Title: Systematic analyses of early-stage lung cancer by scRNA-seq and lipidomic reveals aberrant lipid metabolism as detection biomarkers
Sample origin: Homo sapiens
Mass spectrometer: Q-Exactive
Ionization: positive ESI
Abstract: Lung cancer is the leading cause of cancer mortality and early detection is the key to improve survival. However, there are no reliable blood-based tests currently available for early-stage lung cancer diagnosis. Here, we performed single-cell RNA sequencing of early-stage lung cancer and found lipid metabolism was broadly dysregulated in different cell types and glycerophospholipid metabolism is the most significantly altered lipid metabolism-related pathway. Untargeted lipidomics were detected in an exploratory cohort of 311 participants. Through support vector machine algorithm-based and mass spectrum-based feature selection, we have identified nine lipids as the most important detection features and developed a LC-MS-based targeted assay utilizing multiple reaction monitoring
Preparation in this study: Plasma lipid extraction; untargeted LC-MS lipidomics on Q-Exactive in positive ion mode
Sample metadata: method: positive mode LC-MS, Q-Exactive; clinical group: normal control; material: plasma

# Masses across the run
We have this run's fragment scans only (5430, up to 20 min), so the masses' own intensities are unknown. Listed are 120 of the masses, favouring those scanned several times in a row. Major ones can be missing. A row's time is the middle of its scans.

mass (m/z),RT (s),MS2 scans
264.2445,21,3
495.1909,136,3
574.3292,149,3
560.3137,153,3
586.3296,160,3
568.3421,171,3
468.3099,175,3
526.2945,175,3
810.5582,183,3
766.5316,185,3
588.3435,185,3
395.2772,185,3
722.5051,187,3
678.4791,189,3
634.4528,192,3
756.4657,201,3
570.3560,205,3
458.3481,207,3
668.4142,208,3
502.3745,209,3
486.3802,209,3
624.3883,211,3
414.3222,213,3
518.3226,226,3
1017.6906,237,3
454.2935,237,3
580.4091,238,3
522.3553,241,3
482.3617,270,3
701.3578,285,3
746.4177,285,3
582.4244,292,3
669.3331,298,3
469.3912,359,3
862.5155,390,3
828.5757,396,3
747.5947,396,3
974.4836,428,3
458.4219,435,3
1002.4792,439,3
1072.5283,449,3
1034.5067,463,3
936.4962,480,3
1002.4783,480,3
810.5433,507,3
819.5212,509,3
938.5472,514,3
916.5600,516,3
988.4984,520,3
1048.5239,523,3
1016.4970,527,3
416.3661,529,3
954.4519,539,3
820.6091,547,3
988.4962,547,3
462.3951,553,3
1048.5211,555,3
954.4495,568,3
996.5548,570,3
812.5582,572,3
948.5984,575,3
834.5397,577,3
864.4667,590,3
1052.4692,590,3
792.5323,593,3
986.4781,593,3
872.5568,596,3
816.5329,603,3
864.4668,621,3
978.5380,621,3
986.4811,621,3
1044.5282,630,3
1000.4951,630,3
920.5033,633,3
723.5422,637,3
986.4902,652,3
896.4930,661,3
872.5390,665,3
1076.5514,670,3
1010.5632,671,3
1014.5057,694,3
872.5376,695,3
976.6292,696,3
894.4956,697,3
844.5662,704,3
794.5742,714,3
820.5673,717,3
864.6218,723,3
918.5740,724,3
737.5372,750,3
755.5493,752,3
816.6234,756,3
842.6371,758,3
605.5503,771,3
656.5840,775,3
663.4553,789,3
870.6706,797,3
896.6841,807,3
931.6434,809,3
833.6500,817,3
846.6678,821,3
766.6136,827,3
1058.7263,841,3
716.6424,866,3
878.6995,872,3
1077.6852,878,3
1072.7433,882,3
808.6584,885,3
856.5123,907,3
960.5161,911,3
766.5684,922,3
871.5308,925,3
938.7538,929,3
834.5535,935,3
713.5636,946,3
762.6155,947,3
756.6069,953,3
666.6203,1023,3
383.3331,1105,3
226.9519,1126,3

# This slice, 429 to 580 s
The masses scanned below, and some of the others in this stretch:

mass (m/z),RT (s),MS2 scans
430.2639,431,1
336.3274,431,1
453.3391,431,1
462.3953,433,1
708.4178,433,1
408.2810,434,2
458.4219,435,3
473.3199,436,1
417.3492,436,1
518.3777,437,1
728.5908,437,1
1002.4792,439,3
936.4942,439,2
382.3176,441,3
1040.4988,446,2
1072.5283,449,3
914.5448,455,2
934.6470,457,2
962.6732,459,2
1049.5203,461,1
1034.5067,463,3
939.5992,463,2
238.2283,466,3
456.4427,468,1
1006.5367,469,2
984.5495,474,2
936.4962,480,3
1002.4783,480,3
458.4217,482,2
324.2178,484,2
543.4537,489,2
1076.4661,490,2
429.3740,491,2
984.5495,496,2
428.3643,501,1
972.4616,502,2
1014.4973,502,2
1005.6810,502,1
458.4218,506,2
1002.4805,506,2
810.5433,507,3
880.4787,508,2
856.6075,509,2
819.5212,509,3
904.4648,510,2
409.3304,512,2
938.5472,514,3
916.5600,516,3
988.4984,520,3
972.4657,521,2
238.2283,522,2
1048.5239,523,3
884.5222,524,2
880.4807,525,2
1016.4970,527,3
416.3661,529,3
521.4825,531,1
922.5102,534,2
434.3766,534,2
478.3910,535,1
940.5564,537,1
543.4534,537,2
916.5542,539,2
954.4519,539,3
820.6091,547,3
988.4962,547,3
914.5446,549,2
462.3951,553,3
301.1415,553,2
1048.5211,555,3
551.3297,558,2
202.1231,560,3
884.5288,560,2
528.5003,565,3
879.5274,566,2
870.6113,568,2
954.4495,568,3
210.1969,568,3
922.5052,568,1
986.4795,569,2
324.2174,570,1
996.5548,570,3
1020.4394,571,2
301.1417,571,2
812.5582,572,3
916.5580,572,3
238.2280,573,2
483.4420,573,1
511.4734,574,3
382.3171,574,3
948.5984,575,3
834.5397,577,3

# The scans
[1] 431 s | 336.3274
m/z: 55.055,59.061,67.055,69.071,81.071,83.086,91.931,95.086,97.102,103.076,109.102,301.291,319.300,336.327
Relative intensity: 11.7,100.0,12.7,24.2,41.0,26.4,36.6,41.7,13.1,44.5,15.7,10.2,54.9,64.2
Mass differences fit H2O + NH3 to 301.291. Low-mass fragments fit 109.102 C8H13+, 97.102 C7H13+, 95.086 C7H11+, 83.086 C6H11+, 81.071 C6H9+, 69.071 C5H9+, 67.055 C5H7+, 59.061 C2H7N2+, 55.055 C4H7+.

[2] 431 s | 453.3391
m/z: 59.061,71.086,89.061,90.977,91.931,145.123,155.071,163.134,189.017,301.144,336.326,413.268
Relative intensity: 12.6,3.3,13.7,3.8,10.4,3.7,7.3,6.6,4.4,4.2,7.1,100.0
Low-mass fragments fit 163.134 C8H19O3+, 89.061 C4H9O2+, 59.061 C2H7N2+.

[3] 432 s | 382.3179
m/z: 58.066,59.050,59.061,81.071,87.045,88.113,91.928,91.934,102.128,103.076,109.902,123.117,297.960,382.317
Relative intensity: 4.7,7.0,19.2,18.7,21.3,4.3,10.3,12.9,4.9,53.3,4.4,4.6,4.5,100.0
Low-mass fragments fit 102.128 C6H16N+, 88.113 C5H14N+, 87.045 C4H7O2+, 81.071 C6H9+, 59.061 C2H7N2+, 59.050 C3H7O+, 58.066 C3H8N+. Tentative formulas, best first: C20H40N5O2+ 0.33.

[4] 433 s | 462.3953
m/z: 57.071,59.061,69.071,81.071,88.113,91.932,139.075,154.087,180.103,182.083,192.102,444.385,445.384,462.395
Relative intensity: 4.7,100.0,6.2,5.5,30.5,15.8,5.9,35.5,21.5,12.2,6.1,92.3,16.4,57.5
Ion formula probably C29H52NO3+. A better scan would help confirm this. Estimated probability 0.87.
Peak assignments: 57.071 C4H9+; 69.071 C5H9+; 81.071 C6H9+; 88.113 C5H14N+; 139.075 C8H11O2+; 154.087 C8H12NO2+; 180.103 C10H14NO2+; 182.083 C9H12NO3+; 192.102 C11H14NO2+; 444.385 C29H50NO2+; 462.395 C29H52NO3+ precursor

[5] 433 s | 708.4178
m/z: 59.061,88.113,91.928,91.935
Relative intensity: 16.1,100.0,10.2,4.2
Low-mass fragments fit 88.113 C5H14N+, 59.061 C2H7N2+.

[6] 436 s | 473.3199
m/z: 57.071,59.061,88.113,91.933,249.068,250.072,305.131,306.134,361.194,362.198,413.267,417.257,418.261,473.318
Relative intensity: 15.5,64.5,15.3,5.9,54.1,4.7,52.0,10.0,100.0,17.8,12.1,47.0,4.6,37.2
C29H46O3P+; most likely C29H45O3P as [M+H]+. No structure assigned. A better scan would help confirm this. Estimated probability 0.73.
Peak assignments: 57.071 C4H9+; 249.068 C13H14O3P+; 305.131 C17H22O3P+; 361.194 C21H30O3P+; 417.257 C25H38O3P+; 473.318 C29H46O3P+ precursor
Structure candidates for C29H45O3P [M+H]+, most likely first: bis(2,4-ditert-butylphenyl) methyl phosphite, COP(Oc1ccc(C(C)(C)C)cc1C(C)(C)C)Oc1ccc(C(C)(C)C)cc1C(C)(C)C (0.17); CC(C)(C)c1ccc(OP(C)(=O)Oc2ccc(C(C)(C)C)cc2C(C)(C)C)c(C(C)(C)C)c1 (0.15); something else (0.68)

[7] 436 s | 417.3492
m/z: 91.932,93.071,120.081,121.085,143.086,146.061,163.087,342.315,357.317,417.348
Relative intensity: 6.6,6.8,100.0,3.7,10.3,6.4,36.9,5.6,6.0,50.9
Tentative formulas, best first: C26H45N2O2+ 0.54. Top candidate: [M+H]+ of C26H44N2O2. If C26H45N2O2+: assigned product ions: 357.317 C25H41O+, 163.087 C9H11N2O+, 146.061 C9H8NO+, 143.086 C11H11+, 120.081 C8H10N+, 93.071 C7H9+. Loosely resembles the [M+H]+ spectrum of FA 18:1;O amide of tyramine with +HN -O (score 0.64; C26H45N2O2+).

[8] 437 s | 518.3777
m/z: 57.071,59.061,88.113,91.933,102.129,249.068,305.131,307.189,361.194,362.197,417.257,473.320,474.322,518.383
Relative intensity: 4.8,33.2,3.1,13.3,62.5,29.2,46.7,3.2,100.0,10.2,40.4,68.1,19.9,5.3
Mass differences fit C2H7N to 473.320. Low-mass fragments fit 102.129 C6H16N+, 59.061 C2H7N2+.

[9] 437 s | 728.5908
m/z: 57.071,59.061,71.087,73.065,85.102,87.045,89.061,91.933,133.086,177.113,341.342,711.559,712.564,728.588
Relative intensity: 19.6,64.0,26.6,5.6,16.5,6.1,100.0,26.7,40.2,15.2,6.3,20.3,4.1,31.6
[M+NH4]+ of C38H78O11; a weak lead is CCCCCCCCCCCCCCCCCCOCCOCCOCCOCCOCCOCCOCCOCCOCCOCCO or something close to it. Estimated probability 0.56.
Peak assignments: 57.071 C4H9+; 71.087 C5H11+; 73.065 C4H9O+; 85.102 C6H13+; 87.045 C4H7O2+; 341.342 C22H45O2+; 728.588 C38H82NO11+ precursor

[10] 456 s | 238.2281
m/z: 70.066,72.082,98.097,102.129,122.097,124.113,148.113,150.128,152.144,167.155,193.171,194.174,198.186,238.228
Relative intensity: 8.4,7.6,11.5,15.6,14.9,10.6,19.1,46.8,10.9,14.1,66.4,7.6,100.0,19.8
Ion formula probably C14H28N3+. This spectrum alone may not be enough to confirm it. Estimated probability 0.51.
Peak assignments: 70.066 C4H8N+; 72.082 C4H10N+; 98.097 C6H12N+; 102.129 C6H16N+; 122.097 C8H12N+; 124.113 C8H14N+; 150.128 C10H16N+; 152.144 C10H18N+; 167.155 C10H19N2+; 193.171 C12H21N2+; 238.228 C14H28N3+ precursor

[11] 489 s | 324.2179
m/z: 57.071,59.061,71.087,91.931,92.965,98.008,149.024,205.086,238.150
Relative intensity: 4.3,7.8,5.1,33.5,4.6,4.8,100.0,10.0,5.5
C18H30NO4+; most likely C18H26O4 as [M+NH4]+. No structure assigned. Estimated probability 0.78.
Peak assignments: 57.071 C4H9+; 71.087 C5H11+; 149.024 C8H5O3+
Structure candidates for C18H26O4 [M+NH4]+, most likely first: Dipentyl phthalate, CCCCCOC(=O)c1ccccc1C(=O)OCCCCC (0.08); 1-O-hexyl 2-O-(2-methylpropyl) benzene-1,2-dicarboxylate, CCCCCCOC(=O)c1ccccc1C(=O)OCC(C)C (0.03); 1-O-butyl 2-O-hexyl benzene-1,2-dicarboxylate, CCCCCCOC(=O)c1ccccc1C(=O)OCCCC (0.03); something else (0.86)

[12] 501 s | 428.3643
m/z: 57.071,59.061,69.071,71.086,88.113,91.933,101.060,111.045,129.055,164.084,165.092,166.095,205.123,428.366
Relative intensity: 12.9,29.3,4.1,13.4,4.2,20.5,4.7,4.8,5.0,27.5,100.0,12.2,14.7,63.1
Low-mass fragments fit 71.086 C5H11+, 59.061 C2H7N2+, 57.071 C4H9+. Tentative formulas, best first: C27H46N3O+ 0.23.

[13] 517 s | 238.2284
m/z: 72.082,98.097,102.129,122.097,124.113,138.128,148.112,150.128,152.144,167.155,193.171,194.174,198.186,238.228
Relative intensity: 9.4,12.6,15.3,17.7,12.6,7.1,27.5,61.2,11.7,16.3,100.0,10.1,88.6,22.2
Ion formula probably C14H28N3+. This spectrum alone may not be enough to confirm it. Estimated probability 0.63.
Peak assignments: 72.082 C4H10N+; 98.097 C6H12N+; 102.129 C6H16N+; 122.097 C8H12N+; 124.113 C8H14N+; 138.128 C9H16N+; 150.128 C10H16N+; 152.144 C10H18N+; 167.155 C10H19N2+; 193.171 C12H21N2+; 238.228 C14H28N3+ precursor

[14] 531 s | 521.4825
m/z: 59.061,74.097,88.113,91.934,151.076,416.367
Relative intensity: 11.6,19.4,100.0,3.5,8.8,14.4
Low-mass fragments fit 88.113 C5H14N+, 74.097 C4H12N+, 59.061 C2H7N2+. Tentative formulas, best first: C36H61N2+ 0.48.

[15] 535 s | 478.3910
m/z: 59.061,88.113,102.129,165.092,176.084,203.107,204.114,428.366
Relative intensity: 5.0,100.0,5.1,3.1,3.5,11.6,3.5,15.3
Ion formula C29H52NO4+; adduct and structure open. Estimated probability 0.97.
Peak assignments: 88.113 C5H14N+; 102.129 C6H16N+; 203.107 C13H15O2+

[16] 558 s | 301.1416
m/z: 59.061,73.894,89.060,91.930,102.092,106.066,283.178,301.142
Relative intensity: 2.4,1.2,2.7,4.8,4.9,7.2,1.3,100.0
Low-mass fragments fit 106.066 C7H8N+, 89.060 C4H9O2+, 59.061 C2H7N2+.

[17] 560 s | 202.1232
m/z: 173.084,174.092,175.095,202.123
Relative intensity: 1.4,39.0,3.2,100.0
Tentatively 6-ethoxy-2,4-dimethylquinoline, CCOc1ccc2nc(C)cc(C)c2c1 (C13H15NO, [M+H]+). Estimated probability 0.66.
Peak assignments: 174.092 C11H12NO+; 202.123 C13H16NO+ precursor
Structure candidates for C13H15NO [M+H]+, most likely first: 6-ethoxy-2,4-dimethylquinoline, CCOc1ccc2nc(C)cc(C)c2c1 (0.66); something else (0.34)

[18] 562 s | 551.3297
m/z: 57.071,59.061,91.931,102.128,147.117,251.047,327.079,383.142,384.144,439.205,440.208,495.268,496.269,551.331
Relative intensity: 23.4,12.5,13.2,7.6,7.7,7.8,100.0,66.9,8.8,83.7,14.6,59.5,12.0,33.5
Tentatively bis(2,4-ditert-butylphenyl) phenyl phosphate, CC(C)(C)c1ccc(OP(=O)(Oc2ccccc2)Oc2ccc(C(C)(C)C)cc2C(C)(C)C)c(C(C)(C)C)c1 (C34H47O4P, [M+H]+). Estimated probability 0.69. Class: Organic phosphoric acids and derivatives.
Peak assignments: 57.071 C4H9+; 147.117 C11H15+; 251.047 C12H12O4P+; 327.079 C18H16O4P+; 383.142 C22H24O4P+; 439.205 C26H32O4P+; 495.268 C30H40O4P+; 551.331 C34H48O4P+ precursor
Structure candidates for C34H47O4P [M+H]+, most likely first: bis(2,4-ditert-butylphenyl) phenyl phosphate, CC(C)(C)c1ccc(OP(=O)(Oc2ccccc2)Oc2ccc(C(C)(C)C)cc2C(C)(C)C)c(C(C)(C)C)c1 (0.69); something else (0.31)

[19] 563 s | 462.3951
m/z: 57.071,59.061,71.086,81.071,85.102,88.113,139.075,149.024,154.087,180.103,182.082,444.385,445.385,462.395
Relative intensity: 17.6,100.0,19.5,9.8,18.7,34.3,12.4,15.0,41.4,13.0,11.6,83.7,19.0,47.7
Ion formula C29H52NO3+; adduct and structure open. A better scan would help confirm this. Estimated probability 0.90.
Peak assignments: 57.071 C4H9+; 71.086 C5H11+; 81.071 C6H9+; 85.102 C6H13+; 88.113 C5H14N+; 139.075 C8H11O2+; 149.024 C8H5O3+; 154.087 C8H12NO2+; 180.103 C10H14NO2+; 182.082 C9H12NO3+; 444.385 C29H50NO2+; 462.395 C29H52NO3+ precursor

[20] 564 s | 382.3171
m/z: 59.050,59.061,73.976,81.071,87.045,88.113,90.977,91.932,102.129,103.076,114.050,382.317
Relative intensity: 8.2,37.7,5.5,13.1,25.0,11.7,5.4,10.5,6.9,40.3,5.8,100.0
Low-mass fragments fit 102.129 C6H16N+, 88.113 C5H14N+, 87.045 C4H7O2+, 81.071 C6H9+, 59.061 C2H7N2+, 59.050 C3H7O+. Tentative formulas, best first: C20H40N5O2+ 0.21.

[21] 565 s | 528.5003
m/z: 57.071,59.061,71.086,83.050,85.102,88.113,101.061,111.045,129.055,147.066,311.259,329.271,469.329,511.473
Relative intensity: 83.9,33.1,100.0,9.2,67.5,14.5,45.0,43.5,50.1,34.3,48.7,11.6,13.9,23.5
C32H66NO4+; most likely C32H62O4 as [M+NH4]+. No structure assigned. Estimated probability 0.89.
Peak assignments: 57.071 C4H9+; 71.086 C5H11+; 83.050 C5H7O+; 85.102 C6H13+; 101.061 C5H9O2+; 111.045 C6H7O2+; 129.055 C6H9O3+; 147.066 C6H11O4+; 329.271 C19H37O4+; 511.473 C32H63O4+
Structure candidates for C32H62O4 [M+NH4]+, most likely first: bis(11-methyldodecyl) hexanedioate, CC(C)CCCCCCCCCCOC(=O)CCCCC(=O)OCCCCCCCCCCC(C)C (0.16); ditridecyl hexanedioate, CCCCCCCCCCCCCOC(=O)CCCCC(=O)OCCCCCCCCCCCCC (0.12); something else (0.72)

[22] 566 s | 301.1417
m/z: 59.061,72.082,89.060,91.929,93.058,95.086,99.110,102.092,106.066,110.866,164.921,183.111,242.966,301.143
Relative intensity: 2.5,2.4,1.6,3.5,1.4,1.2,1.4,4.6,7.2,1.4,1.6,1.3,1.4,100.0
Low-mass fragments fit 106.066 C7H8N+, 95.086 C7H11+, 89.060 C4H9O2+, 72.082 C4H10N+, 59.061 C2H7N2+.

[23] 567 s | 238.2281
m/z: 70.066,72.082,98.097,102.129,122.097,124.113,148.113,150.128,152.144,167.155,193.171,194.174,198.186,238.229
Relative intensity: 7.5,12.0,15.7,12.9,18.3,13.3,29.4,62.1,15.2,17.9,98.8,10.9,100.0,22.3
Mass differences fit C2H7N to 193.171. Low-mass fragments fit 124.113 C8H14N+, 122.097 C8H12N+, 102.129 C6H16N+, 98.097 C6H12N+, 72.082 C4H10N+, 70.066 C4H8N+.

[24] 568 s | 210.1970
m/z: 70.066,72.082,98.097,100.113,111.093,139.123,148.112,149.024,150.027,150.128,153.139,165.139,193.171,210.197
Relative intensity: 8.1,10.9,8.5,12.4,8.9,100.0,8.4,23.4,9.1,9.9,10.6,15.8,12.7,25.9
Ion formula probably C12H24N3+. Estimated probability 0.57.
Peak assignments: 70.066 C4H8N+; 72.082 C4H10N+; 98.097 C6H12N+; 100.113 C6H14N+; 111.093 C6H11N2+; 139.123 C8H15N2+; 150.128 C10H16N+; 153.139 C9H17N2+; 165.139 C10H17N2+; 193.171 C12H21N2+; 210.197 C12H24N3+ precursor

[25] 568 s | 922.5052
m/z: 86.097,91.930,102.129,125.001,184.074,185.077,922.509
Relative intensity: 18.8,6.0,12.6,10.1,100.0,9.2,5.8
Low-mass fragments fit 102.129 C6H16N+, 86.097 C5H12N+.

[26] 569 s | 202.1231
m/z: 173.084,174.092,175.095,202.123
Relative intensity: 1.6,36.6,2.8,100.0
Tentatively 6-ethoxy-2,4-dimethylquinoline, CCOc1ccc2nc(C)cc(C)c2c1 (C13H15NO, [M+H]+). Estimated probability 0.67. Class: Quinolines and derivatives.
Peak assignments: 174.092 C11H12NO+; 202.123 C13H16NO+ precursor
Structure candidates for C13H15NO [M+H]+, most likely first: 6-ethoxy-2,4-dimethylquinoline, CCOc1ccc2nc(C)cc(C)c2c1 (0.67); something else (0.33)

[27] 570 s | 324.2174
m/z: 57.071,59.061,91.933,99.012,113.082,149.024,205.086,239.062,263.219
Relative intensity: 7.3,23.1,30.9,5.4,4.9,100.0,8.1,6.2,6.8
C18H30NO4+; most likely C18H26O4 as [M+NH4]+. No structure assigned. Estimated probability 0.78.
Peak assignments: 57.071 C4H9+; 149.024 C8H5O3+
Structure candidates for C18H26O4 [M+NH4]+, most likely first: Dipentyl phthalate, CCCCCOC(=O)c1ccccc1C(=O)OCCCCC (0.08); 1-O-hexyl 2-O-(2-methylpropyl) benzene-1,2-dicarboxylate, CCCCCCOC(=O)c1ccccc1C(=O)OCC(C)C (0.03); 1-O-butyl 2-O-hexyl benzene-1,2-dicarboxylate, CCCCCCOC(=O)c1ccccc1C(=O)OCCCC (0.03); something else (0.86)

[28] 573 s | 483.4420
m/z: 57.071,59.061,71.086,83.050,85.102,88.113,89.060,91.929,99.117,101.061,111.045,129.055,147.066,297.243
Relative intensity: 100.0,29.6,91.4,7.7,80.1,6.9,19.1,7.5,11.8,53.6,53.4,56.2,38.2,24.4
C30H59O4+; most likely C30H58O4 as [M+H]+. No structure assigned. Estimated probability 0.98.
Peak assignments: 57.071 C4H9+; 71.086 C5H11+; 83.050 C5H7O+; 85.102 C6H13+; 99.117 C7H15+; 101.061 C5H9O2+; 111.045 C6H7O2+; 129.055 C6H9O3+; 147.066 C6H11O4+; 297.243 C18H33O3+
Structure candidates for C30H58O4 [M+H]+, most likely first: bis(10-methylundecyl) hexanedioate, CC(C)CCCCCCCCCOC(=O)CCCCC(=O)OCCCCCCCCCC(C)C (0.24); didodecyl hexanedioate, CCCCCCCCCCCCOC(=O)CCCCC(=O)OCCCCCCCCCCCC (0.09); bis(2-ethyldecyl) hexanedioate, CCCCCCCCC(CC)COC(=O)CCCCC(=O)OCC(CC)CCCCCCCC (0.05); bis(2-butyloctyl) hexanedioate, CCCCCCC(CCCC)COC(=O)CCCCC(=O)OCC(CCCC)CCCCCC (0.04); something else (0.58)

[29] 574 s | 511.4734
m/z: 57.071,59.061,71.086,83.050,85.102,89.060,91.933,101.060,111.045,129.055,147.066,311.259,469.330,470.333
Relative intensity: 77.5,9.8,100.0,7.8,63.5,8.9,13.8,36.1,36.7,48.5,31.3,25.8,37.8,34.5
Ion formula C32H63O4+; adduct and structure open. Estimated probability 0.99.
Peak assignments: 57.071 C4H9+; 71.086 C5H11+; 83.050 C5H7O+; 85.102 C6H13+; 101.060 C5H9O2+; 111.045 C6H7O2+; 129.055 C6H9O3+; 147.066 C6H11O4+; 311.259 C19H35O3+

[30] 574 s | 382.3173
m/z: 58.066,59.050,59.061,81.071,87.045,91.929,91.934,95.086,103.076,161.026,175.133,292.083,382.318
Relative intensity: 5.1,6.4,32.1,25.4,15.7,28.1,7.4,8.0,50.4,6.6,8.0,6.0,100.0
Low-mass fragments fit 95.086 C7H11+, 87.045 C4H7O2+, 81.071 C6H9+, 59.061 C2H7N2+, 59.050 C3H7O+, 58.066 C3H8N+.

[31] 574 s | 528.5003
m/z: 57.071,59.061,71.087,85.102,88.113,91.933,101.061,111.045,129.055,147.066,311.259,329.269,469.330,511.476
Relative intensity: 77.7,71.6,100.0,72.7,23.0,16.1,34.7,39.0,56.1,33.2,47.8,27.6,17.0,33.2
Ion formula C32H66NO4+; adduct and structure open. Estimated probability 0.95.
Peak assignments: 57.071 C4H9+; 71.087 C5H11+; 85.102 C6H13+; 101.061 C5H9O2+; 111.045 C6H7O2+; 129.055 C6H9O3+; 147.066 C6H11O4+; 329.269 C19H37O4+; 511.476 C32H63O4+

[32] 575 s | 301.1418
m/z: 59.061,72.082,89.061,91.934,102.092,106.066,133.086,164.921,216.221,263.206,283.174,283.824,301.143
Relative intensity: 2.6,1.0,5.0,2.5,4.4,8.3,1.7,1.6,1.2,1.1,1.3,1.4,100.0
Low-mass fragments fit 106.066 C7H8N+, 89.061 C4H9O2+, 72.082 C4H10N+, 59.061 C2H7N2+.

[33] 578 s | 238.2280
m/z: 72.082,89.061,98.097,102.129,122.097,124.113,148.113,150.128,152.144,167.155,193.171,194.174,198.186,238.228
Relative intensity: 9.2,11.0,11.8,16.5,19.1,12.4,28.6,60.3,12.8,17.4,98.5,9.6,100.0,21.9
Ion formula probably C14H28N3+. This spectrum alone may not be enough to confirm it. Estimated probability 0.63.
Peak assignments: 72.082 C4H10N+; 98.097 C6H12N+; 102.129 C6H16N+; 122.097 C8H12N+; 124.113 C8H14N+; 150.128 C10H16N+; 152.144 C10H18N+; 167.155 C10H19N2+; 193.171 C12H21N2+; 238.228 C14H28N3+ precursor

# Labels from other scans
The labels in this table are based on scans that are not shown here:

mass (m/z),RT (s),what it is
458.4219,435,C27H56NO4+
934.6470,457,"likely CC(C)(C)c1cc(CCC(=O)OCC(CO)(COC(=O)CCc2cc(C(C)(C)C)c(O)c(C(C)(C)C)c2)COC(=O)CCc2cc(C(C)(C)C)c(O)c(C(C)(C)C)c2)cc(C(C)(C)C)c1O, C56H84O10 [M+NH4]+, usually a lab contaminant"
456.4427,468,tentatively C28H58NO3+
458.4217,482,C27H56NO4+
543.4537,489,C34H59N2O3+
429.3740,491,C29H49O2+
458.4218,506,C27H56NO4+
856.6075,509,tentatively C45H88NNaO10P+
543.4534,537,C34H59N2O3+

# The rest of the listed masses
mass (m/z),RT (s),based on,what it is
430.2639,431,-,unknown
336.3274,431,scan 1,unknown
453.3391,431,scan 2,unknown
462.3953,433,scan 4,tentatively C29H52NO3+
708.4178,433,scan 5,unknown
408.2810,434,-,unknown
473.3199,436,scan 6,probably C29H45O3P [M+H]+
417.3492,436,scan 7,unknown
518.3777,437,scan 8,unknown
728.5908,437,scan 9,"tentatively CCCCCCCCCCCCCCCCCCOCCOCCOCCOCCOCCOCCOCCOCCOCCOCCO or an isomer, C38H78O11 [M+NH4]+, usually a lab contaminant"
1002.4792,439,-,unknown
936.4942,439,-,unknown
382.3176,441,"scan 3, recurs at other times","unknown (perhaps background, or a peak's tail)"
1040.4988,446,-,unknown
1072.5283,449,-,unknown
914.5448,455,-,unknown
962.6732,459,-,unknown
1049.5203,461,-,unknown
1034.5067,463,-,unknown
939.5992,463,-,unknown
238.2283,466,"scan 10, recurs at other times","tentatively C14H28N3+ (perhaps background, or a peak's tail)"
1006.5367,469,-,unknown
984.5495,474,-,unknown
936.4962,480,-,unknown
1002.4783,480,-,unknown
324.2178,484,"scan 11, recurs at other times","probably C18H26O4 [M+NH4]+ (perhaps background, or a peak's tail)"
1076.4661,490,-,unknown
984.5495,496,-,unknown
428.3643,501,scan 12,unknown
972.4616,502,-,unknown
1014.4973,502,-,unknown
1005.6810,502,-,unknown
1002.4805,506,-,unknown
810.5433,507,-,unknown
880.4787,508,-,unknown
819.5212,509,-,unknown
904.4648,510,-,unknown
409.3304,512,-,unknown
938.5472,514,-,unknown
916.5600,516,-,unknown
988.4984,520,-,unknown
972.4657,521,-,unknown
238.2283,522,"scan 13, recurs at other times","tentatively C14H28N3+ (perhaps background, or a peak's tail)"
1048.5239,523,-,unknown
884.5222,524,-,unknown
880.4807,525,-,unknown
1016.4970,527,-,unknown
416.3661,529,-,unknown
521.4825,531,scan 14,unknown
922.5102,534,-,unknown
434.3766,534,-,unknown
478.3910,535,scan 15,C29H52NO4+
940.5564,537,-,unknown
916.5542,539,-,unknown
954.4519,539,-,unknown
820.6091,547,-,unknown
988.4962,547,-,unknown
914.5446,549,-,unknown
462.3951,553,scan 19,probably C29H52NO3+
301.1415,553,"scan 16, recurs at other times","unknown (perhaps background, or a peak's tail)"
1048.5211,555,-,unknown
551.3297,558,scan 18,"tentatively bis(2,4-ditert-butylphenyl) phenyl phosphate, C34H47O4P [M+H]+, usually a lab contaminant"
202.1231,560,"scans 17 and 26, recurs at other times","tentatively 6-ethoxy-2,4-dimethylquinoline, C13H15NO [M+H]+ (perhaps background, or a peak's tail)"
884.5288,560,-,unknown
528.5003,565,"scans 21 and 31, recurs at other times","probably C32H62O4 [M+NH4]+ (perhaps background, or a peak's tail)"
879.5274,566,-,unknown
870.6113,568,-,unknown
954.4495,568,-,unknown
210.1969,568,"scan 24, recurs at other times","tentatively C12H24N3+ (perhaps background, or a peak's tail)"
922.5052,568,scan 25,unknown
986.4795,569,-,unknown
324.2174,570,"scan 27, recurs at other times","probably C18H26O4 [M+NH4]+ (perhaps background, or a peak's tail)"
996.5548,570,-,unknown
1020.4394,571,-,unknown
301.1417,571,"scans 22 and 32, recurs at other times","unknown (perhaps background, or a peak's tail)"
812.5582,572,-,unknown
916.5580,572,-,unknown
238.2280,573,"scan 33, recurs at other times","tentatively C14H28N3+ (perhaps background, or a peak's tail)"
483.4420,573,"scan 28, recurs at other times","probably C30H58O4 [M+H]+ (perhaps background, or a peak's tail)"
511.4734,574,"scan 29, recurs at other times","C32H63O4+ (perhaps background, or a peak's tail)"
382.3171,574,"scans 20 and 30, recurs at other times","unknown (perhaps background, or a peak's tail)"
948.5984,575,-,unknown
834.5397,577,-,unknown